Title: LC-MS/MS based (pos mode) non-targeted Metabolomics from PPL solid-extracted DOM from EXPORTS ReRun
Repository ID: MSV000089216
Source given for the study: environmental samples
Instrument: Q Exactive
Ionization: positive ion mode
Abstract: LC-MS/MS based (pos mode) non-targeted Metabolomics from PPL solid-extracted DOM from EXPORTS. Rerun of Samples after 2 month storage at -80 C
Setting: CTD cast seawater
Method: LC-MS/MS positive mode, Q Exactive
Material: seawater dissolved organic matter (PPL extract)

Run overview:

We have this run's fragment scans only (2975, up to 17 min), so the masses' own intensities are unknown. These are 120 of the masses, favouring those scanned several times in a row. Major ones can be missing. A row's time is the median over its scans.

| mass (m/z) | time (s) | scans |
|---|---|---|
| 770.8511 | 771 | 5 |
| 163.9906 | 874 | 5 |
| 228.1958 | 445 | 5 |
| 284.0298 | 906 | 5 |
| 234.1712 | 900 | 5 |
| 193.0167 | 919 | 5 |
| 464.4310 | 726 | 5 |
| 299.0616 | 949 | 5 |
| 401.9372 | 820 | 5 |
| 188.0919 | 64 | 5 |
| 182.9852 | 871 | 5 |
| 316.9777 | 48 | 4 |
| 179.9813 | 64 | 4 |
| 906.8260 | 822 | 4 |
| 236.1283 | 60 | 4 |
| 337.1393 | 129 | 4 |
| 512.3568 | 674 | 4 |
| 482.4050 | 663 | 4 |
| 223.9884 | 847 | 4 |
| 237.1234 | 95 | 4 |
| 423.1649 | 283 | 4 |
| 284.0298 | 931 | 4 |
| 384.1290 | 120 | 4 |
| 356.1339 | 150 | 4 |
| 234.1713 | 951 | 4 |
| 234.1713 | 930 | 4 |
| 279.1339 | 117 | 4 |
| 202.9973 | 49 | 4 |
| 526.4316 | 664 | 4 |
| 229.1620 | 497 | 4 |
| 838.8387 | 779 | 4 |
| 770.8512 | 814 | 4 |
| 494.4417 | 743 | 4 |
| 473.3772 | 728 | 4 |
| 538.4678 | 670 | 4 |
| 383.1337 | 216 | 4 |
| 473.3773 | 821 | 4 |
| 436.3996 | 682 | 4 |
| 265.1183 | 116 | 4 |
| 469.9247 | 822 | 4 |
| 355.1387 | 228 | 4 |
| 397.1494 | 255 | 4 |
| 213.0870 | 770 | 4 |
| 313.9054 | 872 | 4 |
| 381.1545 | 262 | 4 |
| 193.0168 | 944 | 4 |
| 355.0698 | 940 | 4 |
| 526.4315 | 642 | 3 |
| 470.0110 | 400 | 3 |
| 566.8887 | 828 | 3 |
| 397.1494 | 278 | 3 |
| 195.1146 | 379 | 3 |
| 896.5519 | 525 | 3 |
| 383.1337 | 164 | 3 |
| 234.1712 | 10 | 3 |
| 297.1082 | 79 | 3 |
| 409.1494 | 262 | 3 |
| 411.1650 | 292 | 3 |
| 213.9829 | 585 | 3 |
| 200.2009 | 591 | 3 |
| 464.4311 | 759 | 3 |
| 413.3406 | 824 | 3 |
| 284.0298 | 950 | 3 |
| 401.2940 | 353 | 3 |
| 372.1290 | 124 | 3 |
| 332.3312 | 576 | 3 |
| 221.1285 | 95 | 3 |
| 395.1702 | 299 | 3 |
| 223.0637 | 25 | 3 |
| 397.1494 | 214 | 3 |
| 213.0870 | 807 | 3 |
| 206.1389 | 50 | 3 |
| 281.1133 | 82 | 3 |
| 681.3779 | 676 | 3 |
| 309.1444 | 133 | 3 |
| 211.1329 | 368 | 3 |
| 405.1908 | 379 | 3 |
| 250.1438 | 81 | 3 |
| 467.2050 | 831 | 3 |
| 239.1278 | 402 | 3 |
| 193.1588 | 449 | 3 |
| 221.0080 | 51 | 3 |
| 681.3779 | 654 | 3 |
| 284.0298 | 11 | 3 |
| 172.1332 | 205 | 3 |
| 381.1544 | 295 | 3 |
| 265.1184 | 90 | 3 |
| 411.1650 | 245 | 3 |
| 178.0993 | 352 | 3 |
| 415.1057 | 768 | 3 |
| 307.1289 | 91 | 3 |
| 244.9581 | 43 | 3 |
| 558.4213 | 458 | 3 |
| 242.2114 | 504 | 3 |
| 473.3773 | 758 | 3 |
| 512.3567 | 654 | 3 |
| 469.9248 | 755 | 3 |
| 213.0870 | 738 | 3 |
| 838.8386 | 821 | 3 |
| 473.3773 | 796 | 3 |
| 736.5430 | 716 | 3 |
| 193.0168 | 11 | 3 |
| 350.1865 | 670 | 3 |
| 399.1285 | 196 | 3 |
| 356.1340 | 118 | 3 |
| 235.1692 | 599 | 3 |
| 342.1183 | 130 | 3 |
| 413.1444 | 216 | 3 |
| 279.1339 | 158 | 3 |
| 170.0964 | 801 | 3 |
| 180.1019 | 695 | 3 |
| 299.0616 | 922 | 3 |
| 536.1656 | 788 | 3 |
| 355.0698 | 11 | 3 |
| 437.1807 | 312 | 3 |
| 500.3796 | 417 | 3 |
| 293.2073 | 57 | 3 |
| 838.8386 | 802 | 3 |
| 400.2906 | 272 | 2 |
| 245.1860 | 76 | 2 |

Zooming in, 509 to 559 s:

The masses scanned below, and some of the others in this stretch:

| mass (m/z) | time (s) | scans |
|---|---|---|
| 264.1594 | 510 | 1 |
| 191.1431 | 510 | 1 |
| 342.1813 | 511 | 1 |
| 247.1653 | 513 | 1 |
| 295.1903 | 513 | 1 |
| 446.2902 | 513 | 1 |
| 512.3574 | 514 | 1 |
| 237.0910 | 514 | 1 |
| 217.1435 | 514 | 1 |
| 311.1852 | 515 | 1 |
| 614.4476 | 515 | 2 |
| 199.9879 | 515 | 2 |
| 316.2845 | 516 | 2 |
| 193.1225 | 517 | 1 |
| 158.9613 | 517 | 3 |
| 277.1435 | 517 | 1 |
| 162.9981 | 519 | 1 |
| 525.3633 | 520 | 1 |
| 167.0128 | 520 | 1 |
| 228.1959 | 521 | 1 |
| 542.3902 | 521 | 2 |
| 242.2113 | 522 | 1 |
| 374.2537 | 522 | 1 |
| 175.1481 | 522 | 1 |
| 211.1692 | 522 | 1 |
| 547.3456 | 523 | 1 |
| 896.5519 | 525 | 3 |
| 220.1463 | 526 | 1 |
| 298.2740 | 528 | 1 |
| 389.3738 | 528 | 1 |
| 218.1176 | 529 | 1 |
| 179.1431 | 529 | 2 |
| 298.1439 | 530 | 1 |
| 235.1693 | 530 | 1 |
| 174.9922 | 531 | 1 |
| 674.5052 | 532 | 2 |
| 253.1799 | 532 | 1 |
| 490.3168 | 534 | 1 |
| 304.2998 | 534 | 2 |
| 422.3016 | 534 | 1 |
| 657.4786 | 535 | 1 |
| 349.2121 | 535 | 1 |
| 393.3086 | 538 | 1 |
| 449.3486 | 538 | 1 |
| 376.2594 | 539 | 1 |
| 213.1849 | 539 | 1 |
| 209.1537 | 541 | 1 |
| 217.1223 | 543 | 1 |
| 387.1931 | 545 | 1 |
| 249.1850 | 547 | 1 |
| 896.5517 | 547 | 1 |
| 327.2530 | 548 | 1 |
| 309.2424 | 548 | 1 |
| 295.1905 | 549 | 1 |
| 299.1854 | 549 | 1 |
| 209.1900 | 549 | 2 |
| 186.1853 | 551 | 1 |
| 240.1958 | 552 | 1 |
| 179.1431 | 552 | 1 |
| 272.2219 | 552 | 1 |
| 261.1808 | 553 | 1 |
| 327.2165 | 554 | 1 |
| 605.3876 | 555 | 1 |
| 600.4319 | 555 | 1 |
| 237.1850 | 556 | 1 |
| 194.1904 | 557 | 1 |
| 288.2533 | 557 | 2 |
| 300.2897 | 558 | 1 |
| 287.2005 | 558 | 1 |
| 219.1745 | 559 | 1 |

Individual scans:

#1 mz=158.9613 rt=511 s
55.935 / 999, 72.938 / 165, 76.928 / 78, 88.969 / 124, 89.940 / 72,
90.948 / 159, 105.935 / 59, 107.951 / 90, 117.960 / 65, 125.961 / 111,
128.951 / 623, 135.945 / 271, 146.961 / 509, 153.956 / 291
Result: Likely salt cluster ion.

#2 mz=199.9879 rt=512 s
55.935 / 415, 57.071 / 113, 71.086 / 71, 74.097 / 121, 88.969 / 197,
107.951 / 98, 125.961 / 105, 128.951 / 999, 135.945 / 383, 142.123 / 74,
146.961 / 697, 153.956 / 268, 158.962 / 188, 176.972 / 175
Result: Likely inorganic or metal-containing ion.

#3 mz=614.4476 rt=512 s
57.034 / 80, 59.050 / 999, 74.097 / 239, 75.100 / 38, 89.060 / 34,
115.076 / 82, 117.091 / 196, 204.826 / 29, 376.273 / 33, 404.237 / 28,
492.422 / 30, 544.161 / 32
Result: Best ion formula, uncertain: C30H64NO11+. Likely class: Organooxygen compounds.
Peaks: 57.034 = C3H5O+; 59.050 = C3H7O+; 115.076 = C6H11O2+; 117.091 = C6H13O2+

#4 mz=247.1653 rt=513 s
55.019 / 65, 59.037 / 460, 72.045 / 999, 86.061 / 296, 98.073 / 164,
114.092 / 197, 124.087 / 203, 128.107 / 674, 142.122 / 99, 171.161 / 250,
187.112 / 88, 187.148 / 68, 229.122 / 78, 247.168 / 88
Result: Ion C11H23N2O4+, likely [M+H]+ of C11H22N2O4; structure open.
Peaks: 55.019 = C3H3O+; 72.045 = C3H6NO+; 86.061 = C4H8NO+; 114.092 = C6H12NO+; 128.107 = C7H14NO+; 142.122 = C8H16NO+; 247.168 = C11H23N2O4+ (precursor)
Structure candidates for C11H22N2O4 [M+H]+, most likely first: NC(=O)CCCCCCCCCCO[N+](=O)[O-] (in silico): 10%; other: 90%

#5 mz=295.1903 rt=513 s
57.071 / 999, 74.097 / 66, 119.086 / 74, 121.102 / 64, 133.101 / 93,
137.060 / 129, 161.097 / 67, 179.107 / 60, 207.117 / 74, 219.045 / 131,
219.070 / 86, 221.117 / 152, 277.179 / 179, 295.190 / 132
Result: Tentatively CC(C)(C)C1=CC(O)(CCC(=O)O)C=C(C(C)(C)C)C1=O or a related isomer (C17H26O4, [M+H]+).
Peaks: 57.071 = C4H9+; 119.086 = C9H11+; 121.102 = C9H13+; 133.101 = C10H13+; 137.060 = C8H9O2+; 161.097 = C11H13O+; 179.107 = C11H15O2+; 207.117 = C16H15+; 295.190 = C17H27O4+ (precursor)
Structure candidates for C17H26O4 [M+H]+, most likely first: CC(C)(C)C1=CC(O)(CCC(=O)O)C=C(C(C)(C)C)C1=O: 24%; other: 76%

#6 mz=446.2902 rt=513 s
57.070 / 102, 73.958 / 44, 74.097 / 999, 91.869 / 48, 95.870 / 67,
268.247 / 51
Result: Best ion formula, uncertain: C26H40NO5+.
Peaks: 57.070 = C4H9+; 74.097 = C4H12N+

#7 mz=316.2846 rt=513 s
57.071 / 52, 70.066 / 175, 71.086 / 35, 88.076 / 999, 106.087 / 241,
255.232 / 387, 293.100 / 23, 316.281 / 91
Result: Ion C18H38NO3+, likely [M+H]+ of C18H37NO3; structure open. Likely class: Fatty Acyls.
Peaks: 57.071 = C4H9+; 70.066 = C4H8N+; 88.076 = C4H10NO+; 106.087 = C4H12NO2+; 255.232 = C16H31O2+
Structure candidates for C18H37NO3 [M+H]+, most likely first: N,N-bis(2-hydroxyethyl)tetradecanamide, CCCCCCCCCCCCCC(=O)N(CCO)CCO: 57%; other: 43%

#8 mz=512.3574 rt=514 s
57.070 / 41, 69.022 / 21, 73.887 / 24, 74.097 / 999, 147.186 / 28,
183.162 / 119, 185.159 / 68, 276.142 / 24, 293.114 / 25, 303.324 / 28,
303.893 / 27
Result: Fragments with one fitting formula: 74.097 C4H12N+. Tentative formulas, best first: C28H50NO7+, score 0.19. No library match.

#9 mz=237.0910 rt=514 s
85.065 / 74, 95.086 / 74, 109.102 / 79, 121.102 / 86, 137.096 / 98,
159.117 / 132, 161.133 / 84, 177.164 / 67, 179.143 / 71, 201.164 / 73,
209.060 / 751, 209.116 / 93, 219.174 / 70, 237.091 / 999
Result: Ion C16H13O2+, likely [M+H]+ of C16H12O2; structure open.
Peaks: 209.060 = C14H9O2+; 237.091 = C16H13O2+ (precursor)
Structure candidates for C16H12O2 [M+H]+, most likely first: 2-Ethylanthraquinone, CCc1ccc2c(c1)C(=O)c1ccccc1C2=O: 9%; 1-prop-2-enylxanthen-9-one, C=CCc1cccc2oc3ccccc3c(=O)c12: 5%; other: 86%

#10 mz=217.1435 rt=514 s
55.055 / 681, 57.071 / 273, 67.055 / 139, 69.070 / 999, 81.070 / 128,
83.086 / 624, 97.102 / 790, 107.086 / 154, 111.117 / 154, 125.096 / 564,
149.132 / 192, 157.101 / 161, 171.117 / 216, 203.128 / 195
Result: Ion C11H21O4+, likely [M+H]+ of C11H20O4; structure open.
Peaks: 55.055 = C4H7+; 57.071 = C4H9+; 67.055 = C5H7+; 69.070 = C5H9+; 81.070 = C6H9+; 83.086 = C6H11+; 97.102 = C7H13+; 107.086 = C8H11+; 111.117 = C8H15+; 125.096 = C8H13O+; 203.128 = C10H19O4+
Structure candidates for C11H20O4 [M+H]+, most likely first: Dimethyl azelate, COC(=O)CCCCCCCC(=O)OC: 16%; azelaic acid monoethyl ester, CCOC(=O)CCCCCCCC(=O)O: 7%; 10-Methoxy-10-oxodecanoic acid, COC(=O)CCCCCCCCC(=O)O: 6%; other: 71%

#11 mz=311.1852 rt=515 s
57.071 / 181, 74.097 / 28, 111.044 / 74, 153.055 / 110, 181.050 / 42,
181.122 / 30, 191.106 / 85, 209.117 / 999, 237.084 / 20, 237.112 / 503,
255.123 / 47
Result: Ion C17H27O5+, likely [M+H]+ of C17H26O5; structure open.
Peaks: 57.071 = C4H9+; 111.044 = C6H7O2+; 153.055 = C8H9O3+; 181.050 = C9H9O4+; 209.117 = C12H17O3+; 237.112 = C13H17O4+; 255.123 = C13H19O5+

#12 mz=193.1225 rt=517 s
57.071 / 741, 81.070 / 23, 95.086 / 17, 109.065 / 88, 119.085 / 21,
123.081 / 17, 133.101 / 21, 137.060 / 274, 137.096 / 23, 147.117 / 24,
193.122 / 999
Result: Ion C12H17O2+, likely [M+H]+ of C12H16O2; structure open. Likely class: Benzene and substituted derivatives.
Peaks: 57.071 = C4H9+; 109.065 = C7H9O+; 137.060 = C8H9O2+; 193.122 = C12H17O2+ (precursor)
Structure candidates for C12H16O2 [M+H]+, most likely first: 3-tert-butyl-4-methoxybenzaldehyde, COc1ccc(C=O)cc1C(C)(C)C: 10%; 5-tert-butyl-2-methoxybenzaldehyde, COc1ccc(C(C)(C)C)cc1C=O: 5%; other: 85%

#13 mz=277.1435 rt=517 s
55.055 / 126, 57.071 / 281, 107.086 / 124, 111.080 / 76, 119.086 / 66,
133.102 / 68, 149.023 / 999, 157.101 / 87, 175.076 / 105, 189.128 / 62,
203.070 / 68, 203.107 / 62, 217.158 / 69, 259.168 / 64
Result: Ion C16H21O4+, likely [M+H]+ of C16H20O4; structure open. Likely class: Benzene and substituted derivatives.
Peaks: 55.055 = C4H7+; 57.071 = C4H9+; 107.086 = C8H11+; 111.080 = C7H11O+; 119.086 = C9H11+; 133.102 = C10H13+; 149.023 = C8H5O3+; 157.101 = C12H13+; 175.076 = C11H11O2+; 189.128 = C13H17O+; 203.070 = C12H11O3+; 203.107 = C13H15O2+

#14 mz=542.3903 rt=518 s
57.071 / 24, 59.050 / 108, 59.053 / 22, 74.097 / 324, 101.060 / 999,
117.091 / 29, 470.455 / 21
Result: Best ion formula, uncertain: C26H56NO10+. This spectrum alone may not be enough to confirm it.
Peaks: 59.050 = C3H7O+; 101.060 = C5H9O2+

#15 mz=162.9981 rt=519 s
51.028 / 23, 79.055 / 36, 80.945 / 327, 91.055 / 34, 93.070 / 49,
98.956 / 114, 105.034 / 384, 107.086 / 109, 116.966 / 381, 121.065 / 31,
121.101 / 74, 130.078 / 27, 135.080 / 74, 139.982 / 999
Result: Likely inorganic or metal-containing ion. This scan alone may not settle the call.

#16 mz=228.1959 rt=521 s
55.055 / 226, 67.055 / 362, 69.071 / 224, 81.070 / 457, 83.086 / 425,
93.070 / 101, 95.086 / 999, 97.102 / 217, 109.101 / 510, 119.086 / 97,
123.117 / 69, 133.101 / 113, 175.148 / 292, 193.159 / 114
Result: The ion is C13H26NO2+. Likely class: Fatty Acyls.
Peaks: 55.055 = C4H7+; 67.055 = C5H7+; 69.071 = C5H9+; 81.070 = C6H9+; 83.086 = C6H11+; 93.070 = C7H9+; 95.086 = C7H11+; 97.102 = C7H13+; 109.101 = C8H13+; 119.086 = C9H11+; 123.117 = C9H15+; 133.101 = C10H13+; 175.148 = C13H19+; 193.159 = C13H21O+

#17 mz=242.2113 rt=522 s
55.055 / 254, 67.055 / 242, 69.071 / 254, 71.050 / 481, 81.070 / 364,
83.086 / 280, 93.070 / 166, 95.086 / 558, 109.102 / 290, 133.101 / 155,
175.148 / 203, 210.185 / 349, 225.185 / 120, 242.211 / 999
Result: The ion is C14H28NO2+.
Peaks: 55.055 = C4H7+; 67.055 = C5H7+; 69.071 = C5H9+; 71.050 = C4H7O+; 81.070 = C6H9+; 83.086 = C6H11+; 93.070 = C7H9+; 95.086 = C7H11+; 109.102 = C8H13+; 133.101 = C10H13+; 175.148 = C13H19+; 210.185 = C13H24NO+; 225.185 = C14H25O2+; 242.211 = C14H28NO2+ (precursor)

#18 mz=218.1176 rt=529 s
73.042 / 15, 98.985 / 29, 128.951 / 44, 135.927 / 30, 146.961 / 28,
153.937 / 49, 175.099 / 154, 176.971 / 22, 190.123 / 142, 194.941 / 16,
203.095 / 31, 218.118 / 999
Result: The ion is C13H16NO2+.
Peaks: 175.099 = C11H13NO+•; 190.123 = C12H16NO+; 203.095 = C12H13NO2+•; 218.118 = C13H16NO2+ (precursor)
Structure candidates for C13H15NO2 [M+H]+, most likely first: 7-methoxy-1,2,4-trimethylindole-3-carbaldehyde, COc1ccc(C)c2c(C=O)c(C)n(C)c12: 6%; 5-methoxy-1,2,7-trimethylindole-3-carbaldehyde, COc1cc(C)c2c(c1)c(C=O)c(C)n2C: 4%; other: 90%

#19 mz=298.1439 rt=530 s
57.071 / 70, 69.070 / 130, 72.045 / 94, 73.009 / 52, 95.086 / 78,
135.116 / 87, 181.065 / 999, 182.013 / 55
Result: The ion is C18H20NO3+.
Peaks: 57.071 = C4H9+; 69.070 = C5H9+; 72.045 = C3H6NO+; 95.086 = C7H11+; 181.065 = C13H9O+

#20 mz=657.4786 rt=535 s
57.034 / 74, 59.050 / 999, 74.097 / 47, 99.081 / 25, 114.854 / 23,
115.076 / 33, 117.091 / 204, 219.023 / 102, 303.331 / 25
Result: C33H68O12, seen as [M+H]+; assigned to PPG (11), CC(O)COC(C)COC(C)COC(C)COC(C)COC(C)COC(C)COC(C)COC(C)COC(C)COC(C)CO. Likely class: Organooxygen compounds.
Peaks: 57.034 = C3H5O+; 59.050 = C3H7O+; 117.091 = C6H13O2+
Structure candidates for C33H68O12 [M+H]+, most likely first: PPG (11), CC(O)COC(C)COC(C)COC(C)COC(C)COC(C)COC(C)COC(C)COC(C)COC(C)COC(C)CO: 96%; other: 4%

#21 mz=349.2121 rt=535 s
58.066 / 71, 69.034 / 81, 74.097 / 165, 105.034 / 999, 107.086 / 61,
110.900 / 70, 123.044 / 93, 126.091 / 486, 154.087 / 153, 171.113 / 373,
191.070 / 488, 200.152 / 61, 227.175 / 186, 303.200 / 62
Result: Ion C19H29N2O4+, likely [M+H]+ of C19H28N2O4; structure open.
Peaks: 58.066 = C3H8N+; 69.034 = C4H5O+; 74.097 = C4H12N+; 105.034 = C7H5O+; 107.086 = C8H11+; 123.044 = C7H7O2+; 126.091 = C7H12NO+; 154.087 = C8H12NO2+; 171.113 = C8H15N2O2+; 191.070 = C11H11O3+; 227.175 = C12H23N2O2+

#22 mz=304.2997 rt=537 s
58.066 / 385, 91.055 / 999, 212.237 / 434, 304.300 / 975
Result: Benzododecinium, CCCCCCCCCCCC[N+](C)(C)Cc1ccccc1 or a close isomer (C21H38N, [M]+). Likely class: Benzene and substituted derivatives.
Peaks: 58.066 = C3H8N+; 91.055 = C7H7+; 212.237 = C14H30N+; 304.300 = C21H38N+ (precursor)

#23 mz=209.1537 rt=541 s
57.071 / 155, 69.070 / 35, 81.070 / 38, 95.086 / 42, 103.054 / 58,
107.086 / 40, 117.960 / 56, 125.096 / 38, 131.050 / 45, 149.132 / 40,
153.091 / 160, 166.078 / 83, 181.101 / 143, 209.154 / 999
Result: The ion is C13H21O2+.
Peaks: 57.071 = C4H9+; 69.070 = C5H9+; 81.070 = C6H9+; 95.086 = C7H11+; 103.054 = C8H7+; 107.086 = C8H11+; 125.096 = C8H13O+; 149.132 = C11H17+; 153.091 = C9H13O2+; 209.154 = C13H21O2+ (precursor)

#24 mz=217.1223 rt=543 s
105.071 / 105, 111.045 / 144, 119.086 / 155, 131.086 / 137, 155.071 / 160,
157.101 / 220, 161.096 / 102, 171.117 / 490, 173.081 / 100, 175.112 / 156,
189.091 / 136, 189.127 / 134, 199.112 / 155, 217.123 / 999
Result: The ion is C14H17O2+.
Peaks: 105.071 = C8H9+; 111.045 = C6H7O2+; 119.086 = C9H11+; 131.086 = C10H11+; 161.096 = C11H13O+; 171.117 = C13H15+; 175.112 = C12H15O+; 189.091 = C12H13O2+; 189.127 = C13H17O+; 199.112 = C14H15O+; 217.123 = C14H17O2+ (precursor)

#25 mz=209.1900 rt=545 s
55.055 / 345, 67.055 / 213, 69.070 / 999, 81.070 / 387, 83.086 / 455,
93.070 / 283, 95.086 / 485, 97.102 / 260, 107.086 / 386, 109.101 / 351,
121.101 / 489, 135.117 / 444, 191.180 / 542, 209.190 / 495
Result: The ion is C14H25O+.
Peaks: 55.055 = C4H7+; 67.055 = C5H7+; 69.070 = C5H9+; 81.070 = C6H9+; 83.086 = C6H11+; 93.070 = C7H9+; 95.086 = C7H11+; 97.102 = C7H13+; 107.086 = C8H11+; 109.101 = C8H13+; 121.101 = C9H13+; 135.117 = C10H15+; 191.180 = C14H23+; 209.190 = C14H25O+ (precursor)

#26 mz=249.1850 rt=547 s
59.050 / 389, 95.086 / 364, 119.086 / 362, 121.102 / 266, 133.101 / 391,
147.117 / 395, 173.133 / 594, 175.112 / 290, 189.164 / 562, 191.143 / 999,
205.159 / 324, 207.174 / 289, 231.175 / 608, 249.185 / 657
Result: The ion is C16H25O2+.
Peaks: 59.050 = C3H7O+; 95.086 = C7H11+; 119.086 = C9H11+; 121.102 = C9H13+; 133.101 = C10H13+; 147.117 = C11H15+; 173.133 = C13H17+; 175.112 = C12H15O+; 189.164 = C14H21+; 191.143 = C13H19O+; 205.159 = C14H21O+; 231.175 = C16H23O+; 249.185 = C16H25O2+ (precursor)

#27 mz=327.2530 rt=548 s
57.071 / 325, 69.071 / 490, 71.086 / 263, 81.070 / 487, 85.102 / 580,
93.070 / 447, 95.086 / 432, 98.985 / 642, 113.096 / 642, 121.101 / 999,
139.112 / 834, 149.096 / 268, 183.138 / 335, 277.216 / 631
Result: Ion C19H35O4+, likely [M+H]+ of C19H34O4; structure open.
Peaks: 57.071 = C4H9+; 69.071 = C5H9+; 71.086 = C5H11+; 81.070 = C6H9+; 85.102 = C6H13+; 93.070 = C7H9+; 95.086 = C7H11+; 113.096 = C7H13O+; 121.101 = C9H13+; 139.112 = C9H15O+; 149.096 = C10H13O+; 183.138 = C11H19O2+; 277.216 = C18H29O2+

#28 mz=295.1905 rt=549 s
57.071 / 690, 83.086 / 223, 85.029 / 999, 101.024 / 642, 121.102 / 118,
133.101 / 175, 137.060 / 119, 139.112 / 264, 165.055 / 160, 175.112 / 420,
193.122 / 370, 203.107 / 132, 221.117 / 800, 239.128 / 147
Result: The ion is C17H27O4+.
Peaks: 57.071 = C4H9+; 83.086 = C6H11+; 85.029 = C4H5O2+; 101.024 = C4H5O3+; 121.102 = C9H13+; 133.101 = C10H13+; 137.060 = C8H9O2+; 139.112 = C9H15O+; 165.055 = C9H9O3+; 175.112 = C12H15O+; 193.122 = C12H17O2+; 221.117 = C13H17O3+; 239.128 = C13H19O4+

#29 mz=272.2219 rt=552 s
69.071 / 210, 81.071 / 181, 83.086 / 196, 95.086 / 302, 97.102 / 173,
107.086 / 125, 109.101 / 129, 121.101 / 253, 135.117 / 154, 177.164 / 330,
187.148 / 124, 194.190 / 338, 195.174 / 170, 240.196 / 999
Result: Ion C15H30NO3+, likely [M+H]+ of C15H29NO3; structure open.
Peaks: 69.071 = C5H9+; 81.071 = C6H9+; 83.086 = C6H11+; 95.086 = C7H11+; 97.102 = C7H13+; 107.086 = C8H11+; 109.101 = C8H13+; 121.101 = C9H13+; 135.117 = C10H15+; 177.164 = C13H21+; 187.148 = C14H19+; 194.190 = C13H24N+; 195.174 = C13H23O+; 240.196 = C14H26NO2+

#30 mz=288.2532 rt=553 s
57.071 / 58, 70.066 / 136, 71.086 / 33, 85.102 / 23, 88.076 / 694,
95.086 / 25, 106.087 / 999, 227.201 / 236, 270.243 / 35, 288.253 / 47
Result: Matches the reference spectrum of Lauryl diethanolamide. Formula C16H33NO3, ion [M+H]+, structure CCCCCCCCCCCC(=O)N(CCO)CCO. Chain isomers are possible. Belongs to Fatty Acyls.
Peaks: 57.071 = C4H9+; 70.066 = C4H8N+; 71.086 = C5H11+; 85.102 = C6H13+; 88.076 = C4H10NO+; 95.086 = C7H11+; 106.087 = C4H12NO2+; 227.201 = C14H27O2+; 270.243 = C16H32NO2+; 288.253 = C16H34NO3+ (precursor)

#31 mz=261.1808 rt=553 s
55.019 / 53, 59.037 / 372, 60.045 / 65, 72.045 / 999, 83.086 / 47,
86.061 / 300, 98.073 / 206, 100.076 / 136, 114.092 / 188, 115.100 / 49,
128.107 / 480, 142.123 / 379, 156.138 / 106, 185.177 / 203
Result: Ion C12H25N2O4+, likely [M+H]+ of C12H24N2O4; structure open.
Peaks: 55.019 = C3H3O+; 60.045 = C2H6NO+; 72.045 = C3H6NO+; 83.086 = C6H11+; 86.061 = C4H8NO+; 100.076 = C5H10NO+; 114.092 = C6H12NO+; 128.107 = C7H14NO+; 142.123 = C8H16NO+; 156.138 = C9H18NO+

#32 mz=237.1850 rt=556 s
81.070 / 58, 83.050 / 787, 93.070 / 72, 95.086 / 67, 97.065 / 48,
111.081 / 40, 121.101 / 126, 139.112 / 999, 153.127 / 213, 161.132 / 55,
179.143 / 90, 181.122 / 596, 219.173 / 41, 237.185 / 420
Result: The ion is C15H25O2+.
Peaks: 81.070 = C6H9+; 83.050 = C5H7O+; 93.070 = C7H9+; 95.086 = C7H11+; 97.065 = C6H9O+; 121.101 = C9H13+; 139.112 = C9H15O+; 153.127 = C10H17O+; 161.132 = C12H17+; 179.143 = C12H19O+; 181.122 = C11H17O2+; 237.185 = C15H25O2+ (precursor)

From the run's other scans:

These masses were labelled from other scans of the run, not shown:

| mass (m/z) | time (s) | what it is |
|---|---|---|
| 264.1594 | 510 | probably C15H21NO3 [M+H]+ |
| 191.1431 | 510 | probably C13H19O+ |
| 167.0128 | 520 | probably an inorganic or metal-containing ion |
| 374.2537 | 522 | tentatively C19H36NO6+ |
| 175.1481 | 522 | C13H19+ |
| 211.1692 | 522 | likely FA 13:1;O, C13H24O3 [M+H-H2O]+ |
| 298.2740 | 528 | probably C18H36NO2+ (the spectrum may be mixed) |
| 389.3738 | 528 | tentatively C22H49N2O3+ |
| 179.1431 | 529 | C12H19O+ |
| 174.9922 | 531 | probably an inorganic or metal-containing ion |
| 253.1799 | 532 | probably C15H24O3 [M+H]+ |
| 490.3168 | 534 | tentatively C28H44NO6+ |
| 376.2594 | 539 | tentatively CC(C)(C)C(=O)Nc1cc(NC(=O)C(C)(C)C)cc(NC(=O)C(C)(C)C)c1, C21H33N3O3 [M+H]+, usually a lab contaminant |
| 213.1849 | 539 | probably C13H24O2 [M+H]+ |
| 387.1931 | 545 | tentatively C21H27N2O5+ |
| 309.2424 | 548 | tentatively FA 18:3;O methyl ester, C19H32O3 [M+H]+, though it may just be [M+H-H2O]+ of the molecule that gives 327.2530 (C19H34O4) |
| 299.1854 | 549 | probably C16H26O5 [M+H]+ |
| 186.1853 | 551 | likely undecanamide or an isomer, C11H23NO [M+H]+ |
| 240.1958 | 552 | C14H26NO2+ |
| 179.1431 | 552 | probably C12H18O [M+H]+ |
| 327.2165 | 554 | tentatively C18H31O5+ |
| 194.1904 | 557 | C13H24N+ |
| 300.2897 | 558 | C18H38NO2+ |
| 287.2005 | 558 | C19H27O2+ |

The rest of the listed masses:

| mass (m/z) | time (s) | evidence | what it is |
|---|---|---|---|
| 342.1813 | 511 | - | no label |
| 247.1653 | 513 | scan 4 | probably C11H22N2O4 [M+H]+ |
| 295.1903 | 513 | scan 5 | tentatively CC(C)(C)C1=CC(O)(CCC(=O)O)C=C(C(C)(C)C)C1=O or an isomer, C17H26O4 [M+H]+, usually a lab contaminant |
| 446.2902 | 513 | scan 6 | tentatively C26H40NO5+ |
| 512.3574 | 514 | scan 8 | no label |
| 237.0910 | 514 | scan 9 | probably C16H12O2 [M+H]+ |
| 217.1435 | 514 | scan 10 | probably C11H20O4 [M+H]+ |
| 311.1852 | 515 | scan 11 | probably C17H26O5 [M+H]+ |
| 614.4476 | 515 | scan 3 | tentatively C30H64NO11+ |
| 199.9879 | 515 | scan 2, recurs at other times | probably an inorganic or metal-containing ion (perhaps background, or a peak's tail) |
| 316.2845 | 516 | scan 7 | probably C18H37NO3 [M+H]+ |
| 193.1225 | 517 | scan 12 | probably C12H16O2 [M+H]+ |
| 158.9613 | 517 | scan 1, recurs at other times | probably a salt cluster ion (perhaps background, or a peak's tail) |
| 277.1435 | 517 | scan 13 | probably C16H20O4 [M+H]+ |
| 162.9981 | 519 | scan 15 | probably an inorganic or metal-containing ion |
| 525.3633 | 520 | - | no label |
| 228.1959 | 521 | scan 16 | C13H26NO2+ |
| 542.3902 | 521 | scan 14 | tentatively C26H56NO10+ |
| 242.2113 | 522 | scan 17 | C14H28NO2+ |
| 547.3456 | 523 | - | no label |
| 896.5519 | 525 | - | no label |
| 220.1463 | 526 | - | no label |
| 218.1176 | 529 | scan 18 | C13H16NO2+ |
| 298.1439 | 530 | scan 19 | C18H20NO3+ |
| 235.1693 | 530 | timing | probably [M+H-H2O]+ of the molecule that gives 253.1799 (C15H24O3) |
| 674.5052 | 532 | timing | probably [M+NH4]+ of the molecule that gives 657.4786 (PPG (11)), usually a lab contaminant |
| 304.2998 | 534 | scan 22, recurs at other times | Benzododecinium or an isomer, C21H38N [M]+, usually a lab contaminant (perhaps background, or a peak's tail) |
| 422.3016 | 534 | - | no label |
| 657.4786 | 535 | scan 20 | PPG (11), C33H68O12 [M+H]+, usually a lab contaminant |
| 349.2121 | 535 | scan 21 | probably C19H28N2O4 [M+H]+ |
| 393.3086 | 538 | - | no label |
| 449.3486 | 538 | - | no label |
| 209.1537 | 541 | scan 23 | C13H21O2+ |
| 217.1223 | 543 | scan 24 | C14H17O2+ |
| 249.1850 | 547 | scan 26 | C16H25O2+ |
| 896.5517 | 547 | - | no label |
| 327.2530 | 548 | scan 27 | probably C19H34O4 [M+H]+ |
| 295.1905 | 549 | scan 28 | C17H27O4+ |
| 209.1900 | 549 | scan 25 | C14H25O+ |
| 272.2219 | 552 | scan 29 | probably C15H29NO3 [M+H]+ |
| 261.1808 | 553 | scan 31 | probably C12H24N2O4 [M+H]+ |
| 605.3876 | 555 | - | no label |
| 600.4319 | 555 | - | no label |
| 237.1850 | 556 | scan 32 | C15H25O2+ |
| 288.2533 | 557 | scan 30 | putatively Lauryl diethanolamide or an isomer, C16H33NO3 [M+H]+, usually a lab contaminant |
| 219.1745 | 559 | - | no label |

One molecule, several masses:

- At 532 s, 2 masses probably come from one molecule, C15H24O3: 253.1799 [M+H]+ and 235.1693 [M+H-H2O]+.
- At 535 s, 2 masses probably come from one molecule, PPG (11) (C33H68O12), usually a lab contaminant: 657.4786 [M+H]+ and 674.5052 [M+NH4]+.